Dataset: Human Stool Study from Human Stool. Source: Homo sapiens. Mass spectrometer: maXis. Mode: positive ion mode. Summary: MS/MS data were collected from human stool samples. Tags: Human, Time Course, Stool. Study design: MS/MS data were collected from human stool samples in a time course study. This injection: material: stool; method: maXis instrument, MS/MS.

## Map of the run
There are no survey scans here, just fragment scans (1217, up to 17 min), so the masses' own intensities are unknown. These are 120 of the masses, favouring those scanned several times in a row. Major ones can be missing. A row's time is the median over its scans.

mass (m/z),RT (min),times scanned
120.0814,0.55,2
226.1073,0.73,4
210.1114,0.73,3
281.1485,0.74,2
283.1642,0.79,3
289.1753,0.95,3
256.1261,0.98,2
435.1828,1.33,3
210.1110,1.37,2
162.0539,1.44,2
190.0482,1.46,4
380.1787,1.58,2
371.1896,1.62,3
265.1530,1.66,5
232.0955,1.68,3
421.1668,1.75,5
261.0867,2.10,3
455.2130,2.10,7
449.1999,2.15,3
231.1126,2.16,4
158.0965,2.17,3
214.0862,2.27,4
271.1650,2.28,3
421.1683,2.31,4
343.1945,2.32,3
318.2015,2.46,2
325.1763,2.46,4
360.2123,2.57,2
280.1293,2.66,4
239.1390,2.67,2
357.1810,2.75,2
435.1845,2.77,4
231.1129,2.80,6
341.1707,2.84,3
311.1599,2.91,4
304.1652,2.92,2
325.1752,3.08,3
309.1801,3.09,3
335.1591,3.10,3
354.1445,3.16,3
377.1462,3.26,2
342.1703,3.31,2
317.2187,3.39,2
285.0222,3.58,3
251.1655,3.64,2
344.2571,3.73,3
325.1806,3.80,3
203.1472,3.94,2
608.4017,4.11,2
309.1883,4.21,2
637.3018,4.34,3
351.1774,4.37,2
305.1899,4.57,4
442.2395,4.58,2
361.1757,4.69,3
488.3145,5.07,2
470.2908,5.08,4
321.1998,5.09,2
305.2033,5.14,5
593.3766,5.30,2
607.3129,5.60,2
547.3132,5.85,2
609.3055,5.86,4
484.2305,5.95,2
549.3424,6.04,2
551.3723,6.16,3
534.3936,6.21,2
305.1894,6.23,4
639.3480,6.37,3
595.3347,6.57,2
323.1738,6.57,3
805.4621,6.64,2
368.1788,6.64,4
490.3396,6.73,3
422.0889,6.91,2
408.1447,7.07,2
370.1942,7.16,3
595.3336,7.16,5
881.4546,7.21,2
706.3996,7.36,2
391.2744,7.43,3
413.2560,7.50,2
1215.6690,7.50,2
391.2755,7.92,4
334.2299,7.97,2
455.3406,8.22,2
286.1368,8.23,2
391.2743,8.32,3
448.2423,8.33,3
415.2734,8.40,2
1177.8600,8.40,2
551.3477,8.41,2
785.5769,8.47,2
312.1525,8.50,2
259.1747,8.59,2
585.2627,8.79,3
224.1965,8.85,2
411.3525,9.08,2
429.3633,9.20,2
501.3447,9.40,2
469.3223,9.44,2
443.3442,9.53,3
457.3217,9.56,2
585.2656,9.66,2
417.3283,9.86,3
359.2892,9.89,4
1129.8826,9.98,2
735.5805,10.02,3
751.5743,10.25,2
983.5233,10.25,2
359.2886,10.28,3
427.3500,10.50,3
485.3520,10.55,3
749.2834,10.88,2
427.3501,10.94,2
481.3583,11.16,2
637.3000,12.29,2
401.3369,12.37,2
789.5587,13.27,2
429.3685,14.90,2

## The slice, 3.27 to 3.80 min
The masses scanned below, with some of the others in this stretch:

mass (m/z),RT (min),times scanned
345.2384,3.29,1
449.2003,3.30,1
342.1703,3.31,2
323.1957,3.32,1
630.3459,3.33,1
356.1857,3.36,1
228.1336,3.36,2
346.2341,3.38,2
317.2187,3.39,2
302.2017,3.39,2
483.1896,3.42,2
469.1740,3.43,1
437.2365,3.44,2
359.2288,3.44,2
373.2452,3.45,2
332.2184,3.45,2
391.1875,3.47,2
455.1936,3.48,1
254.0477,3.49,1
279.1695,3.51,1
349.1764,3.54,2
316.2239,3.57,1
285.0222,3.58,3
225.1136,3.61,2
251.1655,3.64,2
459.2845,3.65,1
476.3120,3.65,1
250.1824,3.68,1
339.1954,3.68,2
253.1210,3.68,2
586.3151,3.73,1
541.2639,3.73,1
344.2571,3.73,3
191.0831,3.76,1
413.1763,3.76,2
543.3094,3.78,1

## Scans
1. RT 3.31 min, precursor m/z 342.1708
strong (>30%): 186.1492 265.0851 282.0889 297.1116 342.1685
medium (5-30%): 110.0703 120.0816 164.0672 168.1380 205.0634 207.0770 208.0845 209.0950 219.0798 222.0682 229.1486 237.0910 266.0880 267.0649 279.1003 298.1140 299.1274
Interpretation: Composition C20H24NO4+; not identified further. Confidence 1.00. Likely class: Aporphines.
Peak assignments:
  342.1685 precursor
  299.1274 C18H19O4+ loss of C2H5N
  297.1116 C18H17O4+ loss of C2H7N
  279.1003 C18H15O3+
  265.0851 C17H13O3+
  237.0910 C16H13O2+
  209.0950 C15H13O+
  168.1380 C10H18NO+
  120.0816 C8H10N+

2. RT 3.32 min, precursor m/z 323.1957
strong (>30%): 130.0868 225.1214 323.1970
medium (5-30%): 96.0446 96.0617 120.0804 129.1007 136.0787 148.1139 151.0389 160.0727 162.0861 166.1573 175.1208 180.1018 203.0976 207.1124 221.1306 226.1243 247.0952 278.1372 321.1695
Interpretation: Formula candidates: C17H27N2O4+, score 0.38. Neutral losses: C2H7N to 278.1372.

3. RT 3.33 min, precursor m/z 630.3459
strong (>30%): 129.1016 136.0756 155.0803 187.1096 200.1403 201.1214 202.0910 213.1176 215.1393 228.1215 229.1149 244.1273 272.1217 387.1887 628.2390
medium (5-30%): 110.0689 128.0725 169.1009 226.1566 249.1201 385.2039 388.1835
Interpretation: By mass alone: 128.0725 C6H10NO2+.

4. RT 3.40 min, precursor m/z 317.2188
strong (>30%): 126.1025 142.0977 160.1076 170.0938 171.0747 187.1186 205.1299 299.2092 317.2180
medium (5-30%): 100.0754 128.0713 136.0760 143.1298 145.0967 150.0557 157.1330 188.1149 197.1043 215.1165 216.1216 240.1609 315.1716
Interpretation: Formula candidates: C14H29N4O4+, score 0.77. If right, neutral C14H28N4O4, [M+H]+. If C14H29N4O4+: assigned product ions: 299.2092 C14H27N4O3+, 240.1609 C13H22NO3+, 205.1299 C7H17N4O3+, 187.1186 C7H15N4O2+, 171.0747 C7H11N2O3+, 160.1076 C6H14N3O2+, 157.1330 C8H17N2O+, 150.0557 C8H8NO2+, 145.0967 C6H13N2O2+, 143.1298 C6H15N4+, 142.0977 C6H12N3O+, 136.0760 C8H10NO+, 128.0713 C6H10NO2+, 126.1025 C6H12N3+, 100.0754 C5H10NO+. Neutral losses: H2O to 299.2092.

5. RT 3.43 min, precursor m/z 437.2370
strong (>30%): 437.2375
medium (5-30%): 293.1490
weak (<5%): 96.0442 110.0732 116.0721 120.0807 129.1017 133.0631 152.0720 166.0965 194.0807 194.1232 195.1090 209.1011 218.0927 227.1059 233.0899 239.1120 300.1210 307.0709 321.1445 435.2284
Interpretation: By mass alone: 116.0721 C5H10NO2+.

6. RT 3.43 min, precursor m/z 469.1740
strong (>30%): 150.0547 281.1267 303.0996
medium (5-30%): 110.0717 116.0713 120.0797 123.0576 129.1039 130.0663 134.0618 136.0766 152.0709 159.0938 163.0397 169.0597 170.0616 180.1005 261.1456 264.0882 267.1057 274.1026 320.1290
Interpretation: By mass alone: 129.1039 C6H13N2O+, 116.0713 C5H10NO2+.

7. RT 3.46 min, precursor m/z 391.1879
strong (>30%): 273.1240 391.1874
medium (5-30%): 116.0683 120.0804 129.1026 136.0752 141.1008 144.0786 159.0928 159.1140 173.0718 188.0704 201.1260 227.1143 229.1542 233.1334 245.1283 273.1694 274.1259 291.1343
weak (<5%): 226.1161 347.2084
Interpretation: Formula candidates: C20H27N2O6+, score 0.08. Neutral losses: C6H10O4 to 245.1283.

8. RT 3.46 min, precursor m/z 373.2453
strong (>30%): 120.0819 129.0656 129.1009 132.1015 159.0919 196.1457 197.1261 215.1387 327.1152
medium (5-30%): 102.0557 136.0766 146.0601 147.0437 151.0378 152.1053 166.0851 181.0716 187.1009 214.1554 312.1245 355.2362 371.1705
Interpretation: C17H33N4O5+; most likely C17H32N4O5 as [M+H]+. No structure assigned. A better scan would help confirm this. Confidence 0.81.
Peak assignments:
  355.2362 C17H31N4O4+ loss of H2O
  215.1387 C10H19N2O3+
  214.1554 C10H20N3O2+
  197.1261 C5H17N4O4+
  196.1457 C10H18N3O+
  181.0716 C7H9N4O2+
  159.0919 C10H11N2+
  147.0437 C9H7O2+
  146.0601 C9H8NO+
  136.0766 C8H10NO+
  132.1015 C6H14NO2+
  129.1009 C6H13N2O+
  129.0656 C5H9N2O2+
  120.0819 C8H10N+
  102.0557 C4H8NO2+

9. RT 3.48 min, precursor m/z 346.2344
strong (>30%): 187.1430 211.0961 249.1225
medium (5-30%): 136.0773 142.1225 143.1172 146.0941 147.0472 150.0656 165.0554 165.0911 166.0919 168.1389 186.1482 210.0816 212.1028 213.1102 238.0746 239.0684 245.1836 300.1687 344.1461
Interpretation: Ion formula probably C21H32NO3+. A better scan would help confirm this. Some main peaks are unassigned, so the spectrum may be mixed.

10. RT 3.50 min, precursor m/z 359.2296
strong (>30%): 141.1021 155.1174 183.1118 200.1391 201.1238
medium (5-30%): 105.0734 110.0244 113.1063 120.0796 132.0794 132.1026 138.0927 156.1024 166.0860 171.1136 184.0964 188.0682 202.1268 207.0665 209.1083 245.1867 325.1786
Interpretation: [M+H]+ of C16H30N4O5; a weak lead is Asn-Ile-Leu, CCC(C)C(NC(=O)C(N)CC(N)=O)C(=O)NC(CC(C)C)C(=O)O or something close to it. Confidence 0.51. Likely class: Polypeptides.
Peak assignments:
  245.1867 C12H25N2O3+
  201.1238 C9H17N2O3+
  200.1391 C9H18N3O2+
  184.0964 C9H14NO3+
  183.1118 C9H15N2O2+
  171.1136 C8H15N2O2+
  166.0860 C9H12NO2+
  156.1024 C8H14NO2+
  155.1174 C8H15N2O+
  141.1021 C7H13N2O+
  138.0927 C8H12NO+
  132.1026 C6H14NO2+
  132.0794 C9H10N+
  120.0796 C8H10N+
  113.1063 C6H13N2+
  110.0244 C5H4NO2+

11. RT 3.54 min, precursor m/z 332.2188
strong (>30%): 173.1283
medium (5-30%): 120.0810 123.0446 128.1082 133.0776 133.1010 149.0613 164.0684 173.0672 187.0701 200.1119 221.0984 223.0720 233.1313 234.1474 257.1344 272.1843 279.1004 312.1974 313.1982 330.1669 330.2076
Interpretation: C15H30N3O5+; most likely C15H29N3O5 as [M+H]+. No structure assigned. A better scan would help confirm this. Confidence 0.91.
Peak assignments:
  272.1843 C14H26NO4+ loss of CH4N2O
  233.1313 C13H17N2O2+
  187.0701 C7H11N2O4+
  173.1283 C8H17N2O2+
  149.0613 C9H9O2+
  133.1010 C10H13+
  133.0776 C8H9N2+
  128.1082 C7H14NO+
  123.0446 C7H7O2+
  120.0810 C8H10N+

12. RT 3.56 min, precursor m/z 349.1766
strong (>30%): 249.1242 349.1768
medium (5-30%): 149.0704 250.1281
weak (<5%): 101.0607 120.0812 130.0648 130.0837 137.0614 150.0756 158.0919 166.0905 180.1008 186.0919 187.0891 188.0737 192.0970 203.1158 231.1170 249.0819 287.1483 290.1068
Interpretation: C18H25N2O5+; most likely C18H24N2O5 as [M+H]+. No structure assigned. A better scan would help confirm this. Confidence 0.72.
Peak assignments:
  349.1768 precursor
  249.1242 C13H17N2O3+
  180.1008 C10H14NO2+
  149.0704 C8H9N2O+
  137.0614 C8H9O2+
  130.0648 C9H8N+
  120.0812 C8H10N+
  101.0607 C5H9O2+

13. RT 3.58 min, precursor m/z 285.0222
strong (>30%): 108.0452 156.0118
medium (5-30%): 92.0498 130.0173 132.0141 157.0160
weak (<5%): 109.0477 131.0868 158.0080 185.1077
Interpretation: Likely Sulfachloropyridazine, Nc1ccc(S(=O)(=O)Nc2ccc(Cl)nn2)cc1 (C10H9ClN4O2S, [M+H]+). Confidence 0.81. Likely class: Benzene and substituted derivatives.
Peak assignments:
  156.0118 C6H6NO2S+
  130.0173 C4H5ClN3+
  108.0452 C6H6NO+
  92.0498 C6H6N+
Chance of each structure for C10H9ClN4O2S [M+H]+:
  Sulfachloropyridazine, Nc1ccc(S(=O)(=O)Nc2ccc(Cl)nn2)cc1: 0.81
  Sulfaclozine, Nc1ccc(S(=O)(=O)Nc2cncc(Cl)n2)cc1: 0.06
  none of these: 0.13

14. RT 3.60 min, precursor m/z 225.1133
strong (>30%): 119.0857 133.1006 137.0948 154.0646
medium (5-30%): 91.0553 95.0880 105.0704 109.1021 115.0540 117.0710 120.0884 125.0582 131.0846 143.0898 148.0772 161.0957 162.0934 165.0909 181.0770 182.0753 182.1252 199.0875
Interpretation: Composition C12H17O4+; not identified further. Confidence 1.00.
Peak assignments:
  165.0909 C10H13O2+ loss of C2H4O2
  161.0957 C11H13O+ loss of CH2O2 + H2O
  137.0948 C9H13O+ loss of C3H4O3
  133.1006 C10H13+ loss of C2H4O4
  131.0846 C10H11+ loss of C2H6O4
  125.0582 C7H9O2+
  119.0857 C9H11+
  117.0710 C9H9+
  115.0540 C9H7+
  109.1021 C8H13+
  105.0704 C8H9+
  91.0553 C7H7+

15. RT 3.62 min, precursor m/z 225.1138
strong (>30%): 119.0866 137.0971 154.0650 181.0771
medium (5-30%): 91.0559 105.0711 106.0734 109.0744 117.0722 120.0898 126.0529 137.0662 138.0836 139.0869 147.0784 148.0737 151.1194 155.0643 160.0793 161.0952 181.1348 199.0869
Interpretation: Composition C12H17O4+; not identified further. A better scan would help confirm this. Some main peaks are unassigned, so the spectrum may be mixed.

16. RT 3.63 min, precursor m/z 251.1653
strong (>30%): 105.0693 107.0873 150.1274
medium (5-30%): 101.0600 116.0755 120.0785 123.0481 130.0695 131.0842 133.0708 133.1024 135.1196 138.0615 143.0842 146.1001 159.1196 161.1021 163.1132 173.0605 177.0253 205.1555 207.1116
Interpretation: Ion formula probably C15H23O3+. Some main peaks are unassigned, so the spectrum may be mixed.

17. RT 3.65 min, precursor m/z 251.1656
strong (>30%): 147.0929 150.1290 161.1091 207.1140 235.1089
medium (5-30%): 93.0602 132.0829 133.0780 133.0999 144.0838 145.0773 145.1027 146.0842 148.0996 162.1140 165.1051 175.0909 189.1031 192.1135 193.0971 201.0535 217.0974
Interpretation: Unassigned.

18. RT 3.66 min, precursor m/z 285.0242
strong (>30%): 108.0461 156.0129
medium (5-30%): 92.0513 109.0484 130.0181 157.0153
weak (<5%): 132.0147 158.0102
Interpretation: Likely Sulfachloropyridazine, Nc1ccc(S(=O)(=O)Nc2ccc(Cl)nn2)cc1 (C10H9ClN4O2S, [M+H]+).

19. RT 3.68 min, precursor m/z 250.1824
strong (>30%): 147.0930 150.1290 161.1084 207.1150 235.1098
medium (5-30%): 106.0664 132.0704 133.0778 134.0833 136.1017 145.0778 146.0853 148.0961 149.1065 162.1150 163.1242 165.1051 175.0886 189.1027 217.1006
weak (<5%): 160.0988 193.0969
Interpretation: Ion formula probably C15H24NO2+. A better scan would help confirm this. Some main peaks are unassigned, so the spectrum may be mixed.

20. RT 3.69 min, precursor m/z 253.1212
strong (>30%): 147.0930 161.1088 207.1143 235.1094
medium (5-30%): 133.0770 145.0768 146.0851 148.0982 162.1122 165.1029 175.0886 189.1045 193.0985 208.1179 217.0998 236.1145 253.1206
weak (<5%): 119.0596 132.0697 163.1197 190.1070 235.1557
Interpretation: [M+H]+ of C12H16N2O4; best candidate, uncertain: 3-ethyl-2,5-pyrazinedipropanoic acid, CCc1nc(CCC(=O)O)cnc1CCC(=O)O. Confidence 0.51. Likely class: Diazines.
Peak assignments:
  253.1206 precursor
  235.1094 C12H15N2O3+ loss of H2O
  217.0998 C12H13N2O2+ loss of 2 H2O
  207.1143 C11H15N2O2+ loss of CH2O2
  193.0985 C10H13N2O2+ loss of C2H4O2
  189.1045 C11H13N2O+ loss of CH2O2 + H2O
  175.0886 C10H11N2O+ loss of C2H6O3
  165.1029 C9H13N2O+ loss of C3H4O3
  161.1088 C10H13N2+ loss of C2H4O4
  147.0930 C9H11N2+
  145.0768 C9H9N2+
  133.0770 C8H9N2+
  119.0596 C7H7N2+
Chance of each structure for C12H16N2O4 [M+H]+:
  3-ethyl-2,5-pyrazinedipropanoic acid, CCc1nc(CCC(=O)O)cnc1CCC(=O)O: 0.51
  Cc1nc(CCC(=O)O)c(C)nc1CCC(=O)O: 0.07
  none of these: 0.42

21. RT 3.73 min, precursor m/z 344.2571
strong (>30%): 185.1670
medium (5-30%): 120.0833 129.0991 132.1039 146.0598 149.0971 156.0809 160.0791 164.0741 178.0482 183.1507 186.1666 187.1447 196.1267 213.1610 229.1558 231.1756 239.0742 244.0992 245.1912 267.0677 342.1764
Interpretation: Ion formula probably C17H34N3O4+. A better scan would help confirm this. Confidence 0.78.
Peak assignments:
  231.1756 C16H23O+
  229.1558 C11H21N2O3+
  213.1610 C11H21N2O2+
  187.1447 C9H19N2O2+
  185.1670 C10H21N2O+
  183.1507 C10H19N2O+
  178.0482 C9H8NO3+
  156.0809 C11H10N+
  149.0971 C10H13O+
  146.0598 C9H8NO+
Chance of each structure for C17H33N3O4 [M+H]+:
  Val-Ile-Ile, CCC(C)C(NC(=O)C(NC(=O)C(N)C(C)C)C(C)CC)C(=O)O: 0.14
  Val-Ile-Leu, CCC(C)C(NC(=O)C(N)C(C)C)C(=O)NC(CC(C)C)C(=O)O: 0.08
  Ile-Val-Leu, CCC(C)C(N)C(=O)NC(C(=O)NC(CC(C)C)C(=O)O)C(C)C: 0.06
  Val-Leu-Ile, CCC(C)C(NC(=O)C(CC(C)C)NC(=O)C(N)C(C)C)C(=O)O: 0.05
  none of these: 0.67

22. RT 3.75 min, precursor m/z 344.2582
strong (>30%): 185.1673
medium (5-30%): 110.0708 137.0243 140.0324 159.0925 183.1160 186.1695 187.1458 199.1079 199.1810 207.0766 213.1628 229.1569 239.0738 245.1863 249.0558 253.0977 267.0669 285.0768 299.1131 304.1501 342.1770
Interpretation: Ion formula probably C17H34N3O4+. A better scan would help confirm this. Some main peaks are unassigned, so the spectrum may be mixed.

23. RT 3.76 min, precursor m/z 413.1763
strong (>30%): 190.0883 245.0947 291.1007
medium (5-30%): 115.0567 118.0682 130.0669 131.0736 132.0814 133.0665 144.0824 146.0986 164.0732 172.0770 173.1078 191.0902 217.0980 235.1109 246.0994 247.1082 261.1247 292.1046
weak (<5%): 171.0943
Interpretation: C22H25N2O6+; most likely C22H24N2O6 as [M+H]+. No structure assigned. Confidence 0.92. Likely class: Carboxylic acids and derivatives.
Peak assignments:
  247.1082 C13H15N2O3+
  235.1109 C17H15O+
  217.0980 C12H13N2O2+
  190.0883 C11H12NO2+
  173.1078 C11H13N2+
  172.0770 C11H10NO+
  144.0824 C10H10N+
  133.0665 C9H9O+
  132.0814 C9H10N+
  130.0669 C9H8N+
Chance of each structure for C22H24N2O6 [M+H]+:
  O=C(O)CN1C(=O)C(NC(CC(O)c2ccccc2)C(=O)O)CCc2ccccc21 (in silico): 0.21
  none of these: 0.79

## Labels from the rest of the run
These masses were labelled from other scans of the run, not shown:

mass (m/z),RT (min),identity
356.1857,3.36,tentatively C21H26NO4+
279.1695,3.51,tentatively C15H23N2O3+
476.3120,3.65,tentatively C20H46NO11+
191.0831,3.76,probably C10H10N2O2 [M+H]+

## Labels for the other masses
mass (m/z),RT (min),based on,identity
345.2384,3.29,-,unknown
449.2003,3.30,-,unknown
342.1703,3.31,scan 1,C20H24NO4+
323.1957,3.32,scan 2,unknown
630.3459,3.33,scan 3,unknown
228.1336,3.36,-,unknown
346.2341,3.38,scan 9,tentatively C21H32NO3+ (the spectrum may be mixed)
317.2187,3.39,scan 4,unknown
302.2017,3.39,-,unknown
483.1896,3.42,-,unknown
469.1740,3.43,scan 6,unknown
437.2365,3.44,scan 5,unknown
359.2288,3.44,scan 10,"tentatively Asn-Ile-Leu or an isomer, C16H30N4O5 [M+H]+"
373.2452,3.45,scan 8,probably C17H32N4O5 [M+H]+
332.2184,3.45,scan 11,probably C15H29N3O5 [M+H]+
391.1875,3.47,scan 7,unknown
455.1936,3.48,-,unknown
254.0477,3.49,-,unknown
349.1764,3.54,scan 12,probably C18H24N2O5 [M+H]+
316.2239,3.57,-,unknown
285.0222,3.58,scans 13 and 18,"likely Sulfachloropyridazine, C10H9ClN4O2S [M+H]+, often an added standard"
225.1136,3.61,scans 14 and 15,C12H17O4+
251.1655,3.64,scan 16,tentatively C15H23O3+ (the spectrum may be mixed)
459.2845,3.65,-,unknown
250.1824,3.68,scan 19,tentatively C15H24NO2+ (the spectrum may be mixed)
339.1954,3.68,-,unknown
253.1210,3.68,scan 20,"tentatively 3-ethyl-2,5-pyrazinedipropanoic acid, C12H16N2O4 [M+H]+"
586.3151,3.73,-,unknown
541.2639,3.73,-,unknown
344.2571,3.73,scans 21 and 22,tentatively C17H34N3O4+
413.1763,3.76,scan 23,probably C22H24N2O6 [M+H]+
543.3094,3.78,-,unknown